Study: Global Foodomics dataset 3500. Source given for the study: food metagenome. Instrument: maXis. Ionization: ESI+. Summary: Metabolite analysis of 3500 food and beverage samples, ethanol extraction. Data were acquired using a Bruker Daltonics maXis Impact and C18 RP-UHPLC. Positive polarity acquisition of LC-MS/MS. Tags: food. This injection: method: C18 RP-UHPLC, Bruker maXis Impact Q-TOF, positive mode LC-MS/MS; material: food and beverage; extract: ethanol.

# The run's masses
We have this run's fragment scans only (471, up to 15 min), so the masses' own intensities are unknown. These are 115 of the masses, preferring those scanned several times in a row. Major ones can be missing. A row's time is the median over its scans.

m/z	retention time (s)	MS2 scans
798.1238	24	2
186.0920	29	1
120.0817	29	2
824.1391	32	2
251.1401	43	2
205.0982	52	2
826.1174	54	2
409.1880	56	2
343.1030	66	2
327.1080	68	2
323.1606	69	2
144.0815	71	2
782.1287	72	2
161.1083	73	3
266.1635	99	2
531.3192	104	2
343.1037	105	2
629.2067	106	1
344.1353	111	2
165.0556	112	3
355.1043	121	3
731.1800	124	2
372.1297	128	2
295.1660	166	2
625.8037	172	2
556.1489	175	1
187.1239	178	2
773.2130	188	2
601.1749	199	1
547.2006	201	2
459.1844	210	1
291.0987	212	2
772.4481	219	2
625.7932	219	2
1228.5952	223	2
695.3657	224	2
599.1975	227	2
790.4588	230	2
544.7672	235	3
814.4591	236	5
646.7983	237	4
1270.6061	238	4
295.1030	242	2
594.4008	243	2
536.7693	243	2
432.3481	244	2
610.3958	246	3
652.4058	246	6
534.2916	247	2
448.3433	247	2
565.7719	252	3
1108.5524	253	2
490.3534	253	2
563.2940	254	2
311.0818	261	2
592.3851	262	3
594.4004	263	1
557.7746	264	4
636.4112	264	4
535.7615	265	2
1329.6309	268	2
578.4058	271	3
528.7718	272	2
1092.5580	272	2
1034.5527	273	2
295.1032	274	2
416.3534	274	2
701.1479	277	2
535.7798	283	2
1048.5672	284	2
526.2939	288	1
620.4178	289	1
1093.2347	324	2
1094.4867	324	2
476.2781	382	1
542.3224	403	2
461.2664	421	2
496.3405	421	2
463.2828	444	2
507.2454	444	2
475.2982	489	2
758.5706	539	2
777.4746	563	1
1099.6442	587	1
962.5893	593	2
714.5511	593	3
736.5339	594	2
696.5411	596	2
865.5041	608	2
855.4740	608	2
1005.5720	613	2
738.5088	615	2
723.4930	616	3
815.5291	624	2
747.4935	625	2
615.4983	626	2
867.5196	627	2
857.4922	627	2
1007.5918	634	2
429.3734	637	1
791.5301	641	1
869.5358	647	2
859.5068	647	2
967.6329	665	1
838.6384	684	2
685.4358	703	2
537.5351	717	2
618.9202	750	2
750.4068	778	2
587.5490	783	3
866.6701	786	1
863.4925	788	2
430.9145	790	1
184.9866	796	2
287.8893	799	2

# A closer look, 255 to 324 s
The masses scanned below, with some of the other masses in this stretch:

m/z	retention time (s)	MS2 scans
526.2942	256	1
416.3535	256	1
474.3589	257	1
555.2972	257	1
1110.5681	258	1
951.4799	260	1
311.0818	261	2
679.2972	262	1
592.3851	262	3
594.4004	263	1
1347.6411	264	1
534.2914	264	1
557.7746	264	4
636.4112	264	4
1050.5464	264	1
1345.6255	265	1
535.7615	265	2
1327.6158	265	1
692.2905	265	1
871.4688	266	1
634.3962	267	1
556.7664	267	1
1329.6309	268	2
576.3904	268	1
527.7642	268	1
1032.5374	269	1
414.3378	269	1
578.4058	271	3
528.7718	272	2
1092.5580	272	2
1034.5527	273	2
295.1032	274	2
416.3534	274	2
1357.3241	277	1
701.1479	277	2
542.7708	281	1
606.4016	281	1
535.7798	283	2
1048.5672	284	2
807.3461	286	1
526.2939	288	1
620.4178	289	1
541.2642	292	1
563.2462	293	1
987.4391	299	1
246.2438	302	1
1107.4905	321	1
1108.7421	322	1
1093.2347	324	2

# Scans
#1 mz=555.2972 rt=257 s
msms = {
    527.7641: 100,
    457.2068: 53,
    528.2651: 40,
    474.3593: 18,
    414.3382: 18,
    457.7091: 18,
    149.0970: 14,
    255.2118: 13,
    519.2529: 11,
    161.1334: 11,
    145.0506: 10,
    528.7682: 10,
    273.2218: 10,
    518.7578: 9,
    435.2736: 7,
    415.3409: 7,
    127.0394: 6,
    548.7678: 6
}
Low-mass fragments fit 161.1334 C12H17+.

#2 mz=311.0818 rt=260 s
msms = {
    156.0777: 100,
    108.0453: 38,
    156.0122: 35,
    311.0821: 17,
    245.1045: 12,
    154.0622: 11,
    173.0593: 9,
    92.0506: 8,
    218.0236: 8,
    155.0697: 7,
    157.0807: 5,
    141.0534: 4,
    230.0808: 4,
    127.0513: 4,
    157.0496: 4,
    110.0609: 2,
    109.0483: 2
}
Likely Sulfadimethoxine, COc1cc(NS(=O)(=O)c2ccc(N)cc2)nc(OC)n1 (C12H14N4O4S, [M+H]+). Confidence 0.79. Class: Benzene and substituted derivatives.
Structure candidates for C12H14N4O4S [M+H]+, most likely first: Sulfadimethoxine, COc1cc(NS(=O)(=O)c2ccc(N)cc2)nc(OC)n1 79%; sulphamoprine, COc1cc(OC)nc(NS(=O)(=O)c2ccc(N)cc2)n1 9%; Sulfadoxine, COc1ncnc(NS(=O)(=O)c2ccc(N)cc2)c1OC 5%; other 7%
Peaks: m/z 92.0506 C6H6N+; m/z 108.0453 C6H6NO+; m/z 127.0513 C5H7N2O2+; m/z 154.0622 C6H8N3O2+; m/z 156.0122 C6H6NO2S+; m/z 156.0777 C6H10N3O2+; m/z 218.0236 C6H8N3O4S+ (C6H7N lost); m/z 245.1045 C12H13N4O2+ (H2O2S lost); m/z 311.0821 precursor

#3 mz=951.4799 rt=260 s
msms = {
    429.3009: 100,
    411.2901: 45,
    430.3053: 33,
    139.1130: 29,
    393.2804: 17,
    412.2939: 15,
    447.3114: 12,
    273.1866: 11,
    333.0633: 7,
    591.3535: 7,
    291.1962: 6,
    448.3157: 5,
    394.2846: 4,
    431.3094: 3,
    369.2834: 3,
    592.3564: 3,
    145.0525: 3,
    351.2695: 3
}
C45H75O21+; most likely C45H74O21 as [M+H]+. No structure assigned. Confidence 0.80. Class: Steroids and steroid derivatives.
Peaks: m/z 139.1130 C9H15O+; m/z 273.1866 C18H25O2+; m/z 291.1962 C18H27O3+; m/z 333.0633 C16H13O8+; m/z 393.2804 C27H37O2+; m/z 411.2901 C27H39O3+; m/z 429.3009 C27H41O4+; m/z 447.3114 C27H43O5+; m/z 591.3535 C33H51O9+

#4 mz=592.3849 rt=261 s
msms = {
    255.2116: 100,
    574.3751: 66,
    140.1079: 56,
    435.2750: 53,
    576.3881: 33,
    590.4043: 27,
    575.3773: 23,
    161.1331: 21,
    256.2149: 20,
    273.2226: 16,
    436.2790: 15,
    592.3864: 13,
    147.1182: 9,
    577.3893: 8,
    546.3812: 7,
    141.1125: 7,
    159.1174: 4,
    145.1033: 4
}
C33H54NO8+; most likely C33H53NO8 as [M+H]+. No structure assigned. Confidence 0.85. Class: Steroids and steroid derivatives. This scan alone may not settle the call.
Peaks: m/z 140.1079 C8H14NO+; m/z 147.1182 C11H15+; m/z 159.1174 C12H15+; m/z 161.1331 C12H17+; m/z 255.2116 C19H27+; m/z 273.2226 C19H29O+; m/z 435.2750 C25H39O6+; m/z 546.3812 C32H52NO6+ (CH2O2 lost); m/z 574.3751 C33H52NO7+ (H2O lost); m/z 592.3864 precursor

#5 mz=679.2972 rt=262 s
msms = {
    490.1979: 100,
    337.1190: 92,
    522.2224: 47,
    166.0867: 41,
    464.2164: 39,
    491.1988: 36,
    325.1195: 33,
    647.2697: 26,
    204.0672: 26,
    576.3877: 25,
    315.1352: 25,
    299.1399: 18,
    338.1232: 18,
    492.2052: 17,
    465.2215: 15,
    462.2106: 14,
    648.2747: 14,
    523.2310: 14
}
[M+H]+ of C35H42N4O10; best candidate, uncertain: Hv-NCC-1, COC(=O)C1C(=O)c2c([nH]c(Cc3[nH]c(C=O)c(C)c3CCO)c2C)C1c1[nH]c(CC2NC(=O)C(C(O)CO)=C2C)c(C)c1CCC(=O)O. Confidence 0.68. Class: Tetrapyrroles and derivatives.
Structure candidates for C35H42N4O10 [M+H]+, most likely first: Hv-NCC-1, COC(=O)C1C(=O)c2c([nH]c(Cc3[nH]c(C=O)c(C)c3CCO)c2C)C1c1[nH]c(CC2NC(=O)C(C(O)CO)=C2C)c(C)c1CCC(=O)O 68%; other 32%
Peaks: m/z 166.0867 C9H12NO2+; m/z 204.0672 C11H10NO3+; m/z 299.1399 C17H19N2O3+; m/z 315.1352 C17H19N2O4+; m/z 325.1195 C18H17N2O4+; m/z 337.1190 C19H17N2O4+; m/z 462.2106 C19H32N3O10+; m/z 490.1979 C27H28N3O6+; m/z 522.2224 C25H34N2O10+•; m/z 523.2310 C25H35N2O10+

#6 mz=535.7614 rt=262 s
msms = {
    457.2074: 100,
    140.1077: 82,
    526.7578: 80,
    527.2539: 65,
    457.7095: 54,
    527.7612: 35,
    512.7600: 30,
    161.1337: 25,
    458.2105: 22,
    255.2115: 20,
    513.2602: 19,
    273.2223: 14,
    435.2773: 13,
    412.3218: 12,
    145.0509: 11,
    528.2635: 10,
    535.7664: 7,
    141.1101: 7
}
Low-mass fragments fit 161.1337 C12H17+.

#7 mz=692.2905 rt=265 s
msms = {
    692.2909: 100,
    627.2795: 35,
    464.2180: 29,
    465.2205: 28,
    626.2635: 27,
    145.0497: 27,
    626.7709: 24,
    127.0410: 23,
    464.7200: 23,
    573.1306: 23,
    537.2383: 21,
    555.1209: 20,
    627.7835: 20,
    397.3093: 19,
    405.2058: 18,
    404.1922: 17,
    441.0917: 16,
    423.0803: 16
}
Unassigned.

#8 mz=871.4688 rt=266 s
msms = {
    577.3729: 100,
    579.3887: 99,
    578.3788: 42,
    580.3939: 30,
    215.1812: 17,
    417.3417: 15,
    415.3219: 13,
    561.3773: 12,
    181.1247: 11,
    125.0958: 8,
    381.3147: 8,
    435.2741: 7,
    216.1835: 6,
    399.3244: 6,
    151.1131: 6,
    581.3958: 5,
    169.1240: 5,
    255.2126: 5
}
Best ion formula, uncertain: C44H71O17+. Confidence 0.74.
Peaks: m/z 125.0958 C8H13O+; m/z 151.1131 C10H15O+; m/z 169.1240 C10H17O2+; m/z 215.1812 C16H23+; m/z 255.2126 C19H27+; m/z 381.3147 C27H41O+; m/z 415.3219 C27H43O3+; m/z 435.2741 C25H39O6+; m/z 577.3729 C33H53O8+; m/z 579.3887 C33H55O8+

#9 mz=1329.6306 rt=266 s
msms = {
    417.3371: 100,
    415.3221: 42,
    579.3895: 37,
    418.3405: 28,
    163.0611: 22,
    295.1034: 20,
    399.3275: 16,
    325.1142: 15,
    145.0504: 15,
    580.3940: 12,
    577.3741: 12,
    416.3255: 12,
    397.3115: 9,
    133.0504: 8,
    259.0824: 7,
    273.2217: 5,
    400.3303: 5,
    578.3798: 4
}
Best ion formula, uncertain: C61H101O31+. Confidence 0.53.
Peaks: m/z 133.0504 C5H9O4+; m/z 145.0504 C6H9O4+; m/z 163.0611 C6H11O5+; m/z 259.0824 C11H15O7+; m/z 273.2217 C19H29O+; m/z 295.1034 C11H19O9+; m/z 325.1142 C12H21O10+; m/z 397.3115 C27H41O2+; m/z 399.3275 C27H43O2+; m/z 415.3221 C27H43O3+; m/z 417.3371 C27H45O3+

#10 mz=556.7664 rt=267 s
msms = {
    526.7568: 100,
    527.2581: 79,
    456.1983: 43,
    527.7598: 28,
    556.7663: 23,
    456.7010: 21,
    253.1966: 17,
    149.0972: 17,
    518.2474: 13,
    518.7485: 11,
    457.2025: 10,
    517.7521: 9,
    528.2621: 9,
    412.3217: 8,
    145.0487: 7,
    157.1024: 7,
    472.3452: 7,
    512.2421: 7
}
Mass differences fit CH2O to 526.7568. Low-mass fragments fit 157.1024 C12H13+, 149.0972 C10H13O+.

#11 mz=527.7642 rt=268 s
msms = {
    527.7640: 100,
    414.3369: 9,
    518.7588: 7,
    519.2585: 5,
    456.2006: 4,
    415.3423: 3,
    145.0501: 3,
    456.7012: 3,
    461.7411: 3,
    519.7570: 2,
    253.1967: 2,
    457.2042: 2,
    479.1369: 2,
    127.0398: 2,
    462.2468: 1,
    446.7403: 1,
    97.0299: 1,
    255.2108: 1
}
Low-mass fragments fit 97.0299 C5H5O2+.

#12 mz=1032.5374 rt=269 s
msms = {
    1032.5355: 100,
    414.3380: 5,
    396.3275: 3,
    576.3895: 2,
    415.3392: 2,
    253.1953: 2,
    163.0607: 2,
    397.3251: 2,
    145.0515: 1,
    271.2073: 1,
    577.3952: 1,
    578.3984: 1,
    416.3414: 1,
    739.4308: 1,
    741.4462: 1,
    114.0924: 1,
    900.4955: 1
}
C50H82NO21+; most likely C50H81NO21 as [M+H]+. No structure assigned. Confidence 0.89. Class: Steroids and steroid derivatives.
Structure candidates for C50H81NO21 [M+H]+, most likely first: Dehydrotomatine, CC1CCC2(NC1)OC1CC3C4CC=C5CC(OC6OC(CO)C(OC7OC(CO)C(O)C(OC8OCC(O)C(O)C8O)C7OC7OC(CO)C(O)C(O)C7O)C(O)C6O)CCC5(C)C4CCC3(C)C1C2C 29%; CC1CCC2(C)C(=NC1)OC1CC3C4CCC5CC(OC6OC(CO)C(OC7OC(CO)C(O)C(OC8OCC(O)C(O)C8O)C7OC7OC(CO)C(O)C(O)C7O)C(O)C6O)CCC5(C)C4CCC3(C)C12 9%; CC1CC(O)C2C(C)C3C(CC4C5CC=C6CC(OC7OC(CO)C(OC8OC(CO)C(O)C(OC9OCC(O)C(O)C9O)C8OC8OC(CO)C(O)C(O)C8O)C(O)C7O)CCC6(C)C5CCC43C)N2C1 6%; other 56%
Peaks: m/z 114.0924 C6H12NO+; m/z 163.0607 C6H11O5+; m/z 253.1953 C19H25+; m/z 271.2073 C19H27O+; m/z 396.3275 C27H42NO+; m/z 414.3380 C27H44NO2+; m/z 578.3984 C37H54O5+•; m/z 739.4308 C39H63O13+; m/z 741.4462 C39H65O13+; m/z 900.4955 C45H74NO17+; m/z 1032.5355 precursor

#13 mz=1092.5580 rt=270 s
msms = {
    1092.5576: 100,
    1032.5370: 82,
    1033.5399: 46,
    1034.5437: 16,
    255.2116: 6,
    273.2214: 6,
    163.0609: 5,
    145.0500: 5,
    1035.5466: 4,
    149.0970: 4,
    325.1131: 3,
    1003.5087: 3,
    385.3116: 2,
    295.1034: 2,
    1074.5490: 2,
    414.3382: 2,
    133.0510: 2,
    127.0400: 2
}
Best ion formula, uncertain: C52H86NO23+. Confidence 0.53.
Structure candidates for C52H85NO23 [M+H]+, most likely first: CC(=O)OC1CC(C)CNC12OC1CC3C4CCC5CC(OC6OC(CO)C(OC7OC(CO)C(O)C(OC8OCC(O)C(O)C8O)C7OC7OC(CO)C(O)C(O)C7O)C(O)C6O)CCC5(C)C4CCC3(C)C1C2C 40%; other 60%
Peaks: m/z 145.0500 C6H9O4+; m/z 149.0970 C10H13O+; m/z 163.0609 C6H11O5+; m/z 255.2116 C19H27+; m/z 273.2214 C19H29O+; m/z 1032.5370 C50H82NO21+ (C2H4O2 lost); m/z 1092.5576 precursor

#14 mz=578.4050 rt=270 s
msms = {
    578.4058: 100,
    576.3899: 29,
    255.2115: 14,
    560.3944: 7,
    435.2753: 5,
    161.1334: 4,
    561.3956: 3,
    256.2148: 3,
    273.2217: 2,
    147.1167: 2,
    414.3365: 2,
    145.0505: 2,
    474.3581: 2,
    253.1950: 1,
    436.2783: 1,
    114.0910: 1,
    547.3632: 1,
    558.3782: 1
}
The ion is C33H56NO7+.

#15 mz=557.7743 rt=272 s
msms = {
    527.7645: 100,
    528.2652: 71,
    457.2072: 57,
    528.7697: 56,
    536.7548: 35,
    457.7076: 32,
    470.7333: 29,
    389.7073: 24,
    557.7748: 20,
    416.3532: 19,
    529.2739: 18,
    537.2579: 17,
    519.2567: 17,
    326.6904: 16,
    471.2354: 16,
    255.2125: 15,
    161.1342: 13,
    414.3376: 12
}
Mass differences fit CH2O to 527.7645. Low-mass fragments fit 161.1342 C12H17+.

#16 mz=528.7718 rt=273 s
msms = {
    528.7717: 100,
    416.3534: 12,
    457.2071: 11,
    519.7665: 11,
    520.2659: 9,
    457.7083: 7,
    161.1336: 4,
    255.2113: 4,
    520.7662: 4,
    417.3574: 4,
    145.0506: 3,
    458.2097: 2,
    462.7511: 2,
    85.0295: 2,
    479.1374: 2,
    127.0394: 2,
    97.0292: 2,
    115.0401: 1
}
Low-mass fragments fit 161.1336 C12H17+, 115.0401 C5H7O3+, 97.0292 C5H5O2+, 85.0295 C4H5O2+.

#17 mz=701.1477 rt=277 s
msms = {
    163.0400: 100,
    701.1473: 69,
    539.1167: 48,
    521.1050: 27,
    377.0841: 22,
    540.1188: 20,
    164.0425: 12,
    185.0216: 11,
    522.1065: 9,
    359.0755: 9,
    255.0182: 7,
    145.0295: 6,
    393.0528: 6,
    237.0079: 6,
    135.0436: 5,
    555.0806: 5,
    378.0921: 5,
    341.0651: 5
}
[M+Na]+ of C34H30O15; best candidate, uncertain: 3,4,5-tricaffeoylquinic acid, O=C(C=Cc1ccc(O)c(O)c1)OC1CC(O)(C(=O)O)CC(OC(=O)C=Cc2ccc(O)c(O)c2)C1OC(=O)C=Cc1ccc(O)c(O)c1. Confidence 0.51. Class: Organooxygen compounds.
Structure candidates for C34H30O15 [M+Na]+, most likely first: 3,4,5-tricaffeoylquinic acid, O=C(C=Cc1ccc(O)c(O)c1)OC1CC(O)(C(=O)O)CC(OC(=O)C=Cc2ccc(O)c(O)c2)C1OC(=O)C=Cc1ccc(O)c(O)c1 51%; 1,3,5-Tricaffeoylquinic acid, O=C(C=Cc1ccc(O)c(O)c1)OC1CC(OC(=O)C=Cc2ccc(O)c(O)c2)(C(=O)O)CC(OC(=O)C=Cc2ccc(O)c(O)c2)C1O 11%; O=C(C=Cc1ccc(O)c(O)c1)OC1CC(OC(=O)C=Cc2ccc(O)c(O)c2)(C(=O)O)CC(O)C1OC(=O)C=Cc1ccc(O)c(O)c1 5%; O=C(C=Cc1ccc(O)c(O)c1)OC1CCC(O)(C(=O)O)C(OC(=O)C=Cc2ccc(O)c(O)c2)C1OC(=O)C=Cc1ccc(O)c(O)c1 5%; other 28%
Peaks: m/z 145.0295 C9H5O2+; m/z 163.0400 C9H7O3+; m/z 185.0216 C9H6NaO3+; m/z 539.1167 C25H24NaO12+; m/z 701.1473 precursor

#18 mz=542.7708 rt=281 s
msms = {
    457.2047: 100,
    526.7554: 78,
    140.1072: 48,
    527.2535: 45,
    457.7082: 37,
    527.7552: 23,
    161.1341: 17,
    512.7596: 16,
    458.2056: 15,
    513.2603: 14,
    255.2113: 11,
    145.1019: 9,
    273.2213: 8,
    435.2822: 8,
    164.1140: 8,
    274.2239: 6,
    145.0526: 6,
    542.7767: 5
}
Mass differences fit CH2O to 512.7596. Low-mass fragments fit 161.1341 C12H17+, 145.1019 C11H13+.

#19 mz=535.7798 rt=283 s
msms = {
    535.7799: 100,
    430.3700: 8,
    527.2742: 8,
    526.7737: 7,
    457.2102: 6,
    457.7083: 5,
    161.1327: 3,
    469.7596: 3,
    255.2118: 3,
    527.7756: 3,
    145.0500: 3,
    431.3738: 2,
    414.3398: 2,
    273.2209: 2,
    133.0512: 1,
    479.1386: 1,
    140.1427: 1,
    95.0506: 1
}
Low-mass fragments fit 161.1327 C12H17+, 95.0506 C6H7O+.

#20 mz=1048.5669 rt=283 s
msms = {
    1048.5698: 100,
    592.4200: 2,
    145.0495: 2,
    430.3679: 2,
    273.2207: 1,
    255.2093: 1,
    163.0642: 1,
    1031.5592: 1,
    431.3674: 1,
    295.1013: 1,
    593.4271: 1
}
Best ion formula, uncertain: C51H86NO21+. This scan alone may not settle the call. Confidence 0.76.
Peaks: m/z 145.0495 C6H9O4+; m/z 163.0642 C9H9NO2+•; m/z 295.1013 C21H13NO+•; m/z 431.3674 C32H47+; m/z 1048.5698 precursor

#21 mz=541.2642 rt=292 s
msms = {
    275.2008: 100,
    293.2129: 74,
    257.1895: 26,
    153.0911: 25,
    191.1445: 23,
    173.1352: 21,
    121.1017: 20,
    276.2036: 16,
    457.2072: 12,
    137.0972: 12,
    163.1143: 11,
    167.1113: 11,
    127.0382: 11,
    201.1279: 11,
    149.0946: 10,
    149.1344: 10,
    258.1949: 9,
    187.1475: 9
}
C27H41O11+; most likely C27H40O11 as [M+H]+. No structure assigned. Confidence 0.77.
Peaks: m/z 121.1017 C9H13+; m/z 137.0972 C9H13O+; m/z 153.0911 C9H13O2+; m/z 191.1445 C13H19O+; m/z 201.1279 C14H17O+; m/z 275.2008 C18H27O2+; m/z 293.2129 C18H29O3+; m/z 457.2072 C22H33O10+ (C5H8O lost)

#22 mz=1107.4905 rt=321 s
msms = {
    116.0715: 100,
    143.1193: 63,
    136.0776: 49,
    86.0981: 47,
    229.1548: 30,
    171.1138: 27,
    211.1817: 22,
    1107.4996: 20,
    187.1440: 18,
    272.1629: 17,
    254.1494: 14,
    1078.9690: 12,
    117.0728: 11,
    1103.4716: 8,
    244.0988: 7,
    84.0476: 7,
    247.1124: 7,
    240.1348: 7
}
Low-mass fragments fit 143.1193 C7H15N2O+, 116.0715 C5H10NO2+.

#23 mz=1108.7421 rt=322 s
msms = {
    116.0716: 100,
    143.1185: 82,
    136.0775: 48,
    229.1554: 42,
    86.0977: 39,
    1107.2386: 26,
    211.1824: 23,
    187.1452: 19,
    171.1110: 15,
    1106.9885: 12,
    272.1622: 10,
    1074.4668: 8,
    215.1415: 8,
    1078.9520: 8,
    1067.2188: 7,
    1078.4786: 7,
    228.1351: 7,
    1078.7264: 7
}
Low-mass fragments fit 116.0716 C5H10NO2+, 86.0977 C5H12N+.

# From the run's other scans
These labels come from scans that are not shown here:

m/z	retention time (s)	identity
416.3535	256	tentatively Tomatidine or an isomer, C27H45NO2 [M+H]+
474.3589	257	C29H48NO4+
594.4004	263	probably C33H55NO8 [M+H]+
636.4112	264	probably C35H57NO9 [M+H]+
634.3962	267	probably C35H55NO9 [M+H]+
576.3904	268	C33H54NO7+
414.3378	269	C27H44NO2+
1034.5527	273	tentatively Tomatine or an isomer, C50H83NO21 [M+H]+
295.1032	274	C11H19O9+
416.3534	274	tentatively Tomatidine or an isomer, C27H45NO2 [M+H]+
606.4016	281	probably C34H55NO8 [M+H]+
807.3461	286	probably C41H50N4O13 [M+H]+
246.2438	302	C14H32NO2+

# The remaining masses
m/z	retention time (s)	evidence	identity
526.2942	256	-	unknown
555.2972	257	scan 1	unknown
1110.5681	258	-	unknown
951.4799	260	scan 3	probably C45H74O21 [M+H]+
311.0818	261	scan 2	likely Sulfadimethoxine, C12H14N4O4S [M+H]+, often an added standard
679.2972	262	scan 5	tentatively Hv-NCC-1, C35H42N4O10 [M+H]+
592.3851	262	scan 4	probably C33H53NO8 [M+H]+
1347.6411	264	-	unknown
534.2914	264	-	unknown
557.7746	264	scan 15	unknown
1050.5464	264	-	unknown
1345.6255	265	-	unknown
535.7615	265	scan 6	unknown
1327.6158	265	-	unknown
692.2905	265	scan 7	unknown
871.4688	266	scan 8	tentatively C44H71O17+
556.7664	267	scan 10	unknown
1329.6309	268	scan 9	tentatively C61H101O31+
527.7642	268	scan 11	unknown
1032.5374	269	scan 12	probably C50H81NO21 [M+H]+
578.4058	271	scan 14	probably C33H56NO7+
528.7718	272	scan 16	unknown
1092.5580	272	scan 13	tentatively C52H86NO23+
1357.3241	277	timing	probably [2M+H]+ of the molecule that gives 701.1479 (tentatively 3,4,5-tricaffeoylquinic acid)
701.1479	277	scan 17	tentatively 3,4,5-tricaffeoylquinic acid, C34H30O15 [M+Na]+
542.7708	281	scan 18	unknown
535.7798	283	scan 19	unknown
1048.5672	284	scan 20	tentatively C51H86NO21+
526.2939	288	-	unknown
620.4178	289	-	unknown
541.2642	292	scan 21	probably C27H40O11 [M+H]+
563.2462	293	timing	probably [M+Na]+ of the molecule that gives 541.2642 (C27H40O11)
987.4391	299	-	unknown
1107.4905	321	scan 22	unknown
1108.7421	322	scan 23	unknown
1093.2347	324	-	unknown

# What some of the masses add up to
- At 277 s, 2 masses probably come from one molecule, tentatively 3,4,5-tricaffeoylquinic acid (C34H30O15): 701.1479 [M+Na]+ and 1357.3241 [2M+H]+.
- At 292 s, 2 masses probably come from one molecule, C27H40O11: 541.2642 [M+H]+ and 563.2462 [M+Na]+.